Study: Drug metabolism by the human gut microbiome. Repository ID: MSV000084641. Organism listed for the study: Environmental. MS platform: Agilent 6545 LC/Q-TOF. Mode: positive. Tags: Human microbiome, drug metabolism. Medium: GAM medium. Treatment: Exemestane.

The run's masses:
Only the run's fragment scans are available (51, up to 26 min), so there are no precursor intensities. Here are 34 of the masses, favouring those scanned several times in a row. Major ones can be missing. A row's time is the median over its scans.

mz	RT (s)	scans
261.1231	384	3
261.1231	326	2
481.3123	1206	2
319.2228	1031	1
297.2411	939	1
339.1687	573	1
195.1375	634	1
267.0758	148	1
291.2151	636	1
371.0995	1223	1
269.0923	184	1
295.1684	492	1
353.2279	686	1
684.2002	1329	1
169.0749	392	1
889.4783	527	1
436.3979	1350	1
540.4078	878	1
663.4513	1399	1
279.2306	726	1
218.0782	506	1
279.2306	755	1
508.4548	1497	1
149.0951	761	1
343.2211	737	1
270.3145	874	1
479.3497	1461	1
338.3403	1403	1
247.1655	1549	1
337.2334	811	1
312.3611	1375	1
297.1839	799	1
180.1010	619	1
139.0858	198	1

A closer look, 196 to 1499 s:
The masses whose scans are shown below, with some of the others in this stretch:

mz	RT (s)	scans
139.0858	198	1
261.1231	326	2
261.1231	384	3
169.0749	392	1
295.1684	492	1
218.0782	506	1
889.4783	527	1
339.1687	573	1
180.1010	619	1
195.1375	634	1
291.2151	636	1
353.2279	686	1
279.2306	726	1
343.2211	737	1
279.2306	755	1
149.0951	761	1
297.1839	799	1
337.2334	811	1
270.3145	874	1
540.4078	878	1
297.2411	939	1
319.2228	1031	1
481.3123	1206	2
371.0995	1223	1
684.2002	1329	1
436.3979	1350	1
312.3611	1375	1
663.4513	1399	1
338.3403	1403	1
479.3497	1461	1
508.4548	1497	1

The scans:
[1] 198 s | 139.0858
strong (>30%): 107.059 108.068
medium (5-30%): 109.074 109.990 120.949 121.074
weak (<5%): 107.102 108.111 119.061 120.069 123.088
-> C7H11N2O+; most likely C7H10N2O as [M+H]+. No structure assigned.
Chance of each structure for C7H10N2O [M+H]+:
2-(3-methylpyrazin-2-yl)ethanol, Cc1nccnc1CCO 0.09
4-(1H-imidazol-5-yl)but-3-en-1-ol, OCCC=Cc1cnc[nH]1 0.04
2-pyrazin-2-ylpropan-1-ol, CC(CO)c1cnccn1 0.04
none of these 0.83
Annotated peaks:
107.059 C6H7N2+ (loss of CH4O)
109.074 C6H9N2+ (loss of CH2O)
121.074 C7H9N2+ (loss of H2O)

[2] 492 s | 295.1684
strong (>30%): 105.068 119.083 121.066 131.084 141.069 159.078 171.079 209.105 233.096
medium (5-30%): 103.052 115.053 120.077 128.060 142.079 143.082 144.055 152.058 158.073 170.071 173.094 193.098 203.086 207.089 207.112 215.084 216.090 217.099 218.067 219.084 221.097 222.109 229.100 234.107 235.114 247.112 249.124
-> Best ion formula, uncertain: C20H23O2+.

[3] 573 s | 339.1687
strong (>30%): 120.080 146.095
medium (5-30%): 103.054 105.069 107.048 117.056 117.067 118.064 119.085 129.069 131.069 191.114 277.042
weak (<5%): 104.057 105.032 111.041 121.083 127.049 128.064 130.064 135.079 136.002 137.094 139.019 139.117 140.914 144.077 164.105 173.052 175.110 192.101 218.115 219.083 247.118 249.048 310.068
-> Ion formula C20H23N2O3+; adduct and structure open. Class: Carboxylic acids and derivatives.
Annotated peaks:
103.054 C8H7+
105.069 C8H9+
107.048 C7H7O+
117.067 C4H9N2O2+
118.064 C8H8N+
119.085 C9H11+
120.080 C8H10N+
127.049 C5H7N2O2+
129.069 C10H9+
130.064 C9H8N+
131.069 C6H11O3+
137.094 C9H13O+
146.095 C10H12N+
192.101 C11H14NO2+

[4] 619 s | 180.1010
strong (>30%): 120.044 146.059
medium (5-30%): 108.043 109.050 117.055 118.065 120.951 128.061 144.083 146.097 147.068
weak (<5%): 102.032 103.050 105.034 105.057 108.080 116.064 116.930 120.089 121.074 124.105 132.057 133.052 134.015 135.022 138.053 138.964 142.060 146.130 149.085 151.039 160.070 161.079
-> C10H14NO2+; most likely C10H13NO2 as [M+H]+. No structure assigned.
Annotated peaks:
102.032 C7H4N+
108.043 C6H6NO+ (loss of C4H8O)
108.080 C7H10N+ (loss of C3H4O2)
118.065 C8H8N+ (loss of C2H6O2)
120.044 C7H6NO+ (loss of C3H8O)
138.053 C7H8NO2+ (loss of C3H6)
146.059 C9H8NO+

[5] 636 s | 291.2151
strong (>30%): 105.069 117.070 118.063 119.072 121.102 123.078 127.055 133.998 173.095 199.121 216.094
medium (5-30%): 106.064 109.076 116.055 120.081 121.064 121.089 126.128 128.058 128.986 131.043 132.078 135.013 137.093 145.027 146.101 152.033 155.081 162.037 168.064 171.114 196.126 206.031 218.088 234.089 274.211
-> By mass alone: 126.128 C8H16N+, 121.102 C9H13+, 117.070 C9H9+, 109.076 C6H9N2+.

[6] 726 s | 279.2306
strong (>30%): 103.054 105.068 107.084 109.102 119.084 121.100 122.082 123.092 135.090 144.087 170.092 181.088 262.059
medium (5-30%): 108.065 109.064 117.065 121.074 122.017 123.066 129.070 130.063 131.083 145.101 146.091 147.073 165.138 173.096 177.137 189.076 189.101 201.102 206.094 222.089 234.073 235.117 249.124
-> By mass alone: 109.102 C8H13+.

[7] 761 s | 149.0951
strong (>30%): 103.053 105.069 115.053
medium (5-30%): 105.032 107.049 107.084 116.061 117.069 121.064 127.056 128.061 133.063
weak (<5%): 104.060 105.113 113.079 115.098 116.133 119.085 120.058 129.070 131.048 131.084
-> C10H13O+; most likely C10H12O as [M+H]+. No structure assigned.
Annotated peaks:
103.053 C8H7+ (loss of C2H6O)
105.069 C8H9+ (loss of C2H4O)
107.049 C7H7O+ (loss of C3H6)
107.084 C8H11+ (loss of C2H2O)
115.053 C9H7+
117.069 C9H9+ (loss of CH4O)
121.064 C8H9O+ (loss of C2H4)
133.063 C9H9O+ (loss of CH4)

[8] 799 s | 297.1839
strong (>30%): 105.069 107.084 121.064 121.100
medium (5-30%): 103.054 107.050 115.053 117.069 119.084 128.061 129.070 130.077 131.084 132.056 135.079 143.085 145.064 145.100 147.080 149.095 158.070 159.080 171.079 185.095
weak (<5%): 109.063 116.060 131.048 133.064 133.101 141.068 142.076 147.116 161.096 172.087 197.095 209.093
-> Ion formula C20H25O2+; adduct and structure open. Class: Steroids and steroid derivatives.
Annotated peaks:
103.054 C8H7+
105.069 C8H9+
107.050 C7H7O+
107.084 C8H11+
115.053 C9H7+
117.069 C9H9+
119.084 C9H11+
121.064 C8H9O+
121.100 C9H13+
129.070 C10H9+
131.084 C10H11+
133.064 C9H9O+
133.101 C10H13+
135.079 C9H11O+
141.068 C11H9+
143.085 C11H11+
145.064 C10H9O+
145.100 C11H13+
147.080 C10H11O+
147.116 C11H15+
149.095 C10H13O+
159.080 C11H11O+
161.096 C11H13O+
171.079 C12H11O+
185.095 C13H13O+

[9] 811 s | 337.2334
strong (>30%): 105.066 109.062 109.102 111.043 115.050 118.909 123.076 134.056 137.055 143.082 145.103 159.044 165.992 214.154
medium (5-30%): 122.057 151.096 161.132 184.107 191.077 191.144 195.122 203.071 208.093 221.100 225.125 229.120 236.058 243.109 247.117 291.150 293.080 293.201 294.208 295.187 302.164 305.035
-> Losses from the precursor: C3H6 to 295.187. By mass alone: 161.132 C12H17+, 109.102 C8H13+.

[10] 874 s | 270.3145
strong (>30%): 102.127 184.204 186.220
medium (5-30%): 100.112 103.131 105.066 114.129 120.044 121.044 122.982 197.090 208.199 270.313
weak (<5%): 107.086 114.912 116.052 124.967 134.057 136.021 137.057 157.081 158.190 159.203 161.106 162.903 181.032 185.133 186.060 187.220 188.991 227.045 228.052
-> Ion formula C18H40N+; adduct and structure open. Class: Organonitrogen compounds.
Annotated peaks:
100.112 C6H14N+
102.127 C6H16N+
158.190 C10H24N+
184.204 C12H26N+ (loss of C6H14)
186.220 C12H28N+ (loss of C6H12)
270.313 C18H40N+ (precursor)

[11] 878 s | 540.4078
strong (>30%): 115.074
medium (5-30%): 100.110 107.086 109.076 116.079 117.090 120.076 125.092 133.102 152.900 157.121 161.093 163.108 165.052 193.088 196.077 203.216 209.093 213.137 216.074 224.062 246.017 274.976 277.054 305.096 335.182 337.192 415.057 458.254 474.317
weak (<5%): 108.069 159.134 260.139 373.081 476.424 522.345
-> By mass alone: 133.102 C10H13+, 109.076 C6H9N2+, 107.086 C8H11+.

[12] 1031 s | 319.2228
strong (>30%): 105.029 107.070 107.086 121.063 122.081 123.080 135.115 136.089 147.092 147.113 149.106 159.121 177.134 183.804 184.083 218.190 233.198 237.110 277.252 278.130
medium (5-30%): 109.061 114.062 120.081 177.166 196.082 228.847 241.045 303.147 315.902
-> By mass alone: 122.081 C4H12NO3+, 120.081 C8H10N+, 107.086 C8H11+, 107.070 C4H11O3+.

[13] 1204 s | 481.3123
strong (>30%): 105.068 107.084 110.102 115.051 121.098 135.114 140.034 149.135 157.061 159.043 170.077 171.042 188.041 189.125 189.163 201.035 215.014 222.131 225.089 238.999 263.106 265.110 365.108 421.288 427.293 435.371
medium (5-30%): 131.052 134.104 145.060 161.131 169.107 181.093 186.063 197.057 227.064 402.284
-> Losses from the precursor: C2H4O2 to 421.288.

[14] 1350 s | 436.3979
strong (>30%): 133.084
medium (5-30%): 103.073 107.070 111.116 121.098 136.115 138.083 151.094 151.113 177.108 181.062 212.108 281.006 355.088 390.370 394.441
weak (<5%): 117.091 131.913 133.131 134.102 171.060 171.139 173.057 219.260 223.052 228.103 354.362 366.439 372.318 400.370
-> By mass alone: 111.116 C8H15+, 107.070 C4H11O3+.

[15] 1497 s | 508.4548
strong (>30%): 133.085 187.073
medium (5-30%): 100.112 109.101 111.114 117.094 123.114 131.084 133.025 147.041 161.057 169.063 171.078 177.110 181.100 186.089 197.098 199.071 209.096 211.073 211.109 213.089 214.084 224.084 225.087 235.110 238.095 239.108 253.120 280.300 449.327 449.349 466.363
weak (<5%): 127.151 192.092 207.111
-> By mass alone: 109.101 C8H13+, 100.112 C6H14N+.

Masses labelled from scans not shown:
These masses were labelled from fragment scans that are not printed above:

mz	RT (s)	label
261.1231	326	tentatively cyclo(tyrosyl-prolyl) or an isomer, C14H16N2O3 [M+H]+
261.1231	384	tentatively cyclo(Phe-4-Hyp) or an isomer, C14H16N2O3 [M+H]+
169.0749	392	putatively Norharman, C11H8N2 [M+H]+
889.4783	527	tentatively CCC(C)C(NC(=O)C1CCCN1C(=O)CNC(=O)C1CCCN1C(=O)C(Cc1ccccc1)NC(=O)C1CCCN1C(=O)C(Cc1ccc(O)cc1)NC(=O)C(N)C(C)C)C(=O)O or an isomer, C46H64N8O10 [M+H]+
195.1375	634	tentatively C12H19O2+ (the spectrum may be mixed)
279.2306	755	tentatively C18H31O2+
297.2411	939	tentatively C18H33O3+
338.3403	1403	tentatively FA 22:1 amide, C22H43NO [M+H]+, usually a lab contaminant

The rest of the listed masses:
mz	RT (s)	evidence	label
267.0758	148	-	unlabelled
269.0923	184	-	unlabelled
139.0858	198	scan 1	probably C7H10N2O [M+H]+
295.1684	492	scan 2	tentatively C20H23O2+
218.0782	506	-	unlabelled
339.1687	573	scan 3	C20H23N2O3+
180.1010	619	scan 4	probably C10H13NO2 [M+H]+
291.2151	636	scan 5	unlabelled
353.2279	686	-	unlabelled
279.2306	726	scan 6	unlabelled
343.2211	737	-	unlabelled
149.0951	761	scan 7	probably C10H12O [M+H]+
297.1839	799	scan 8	C20H25O2+
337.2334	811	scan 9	unlabelled
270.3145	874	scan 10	C18H40N+
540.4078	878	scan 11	unlabelled
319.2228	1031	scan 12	unlabelled
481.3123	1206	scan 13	unlabelled
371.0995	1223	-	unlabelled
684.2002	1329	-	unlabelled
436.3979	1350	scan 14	unlabelled
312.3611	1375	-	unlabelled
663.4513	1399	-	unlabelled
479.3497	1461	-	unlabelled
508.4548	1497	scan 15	unlabelled
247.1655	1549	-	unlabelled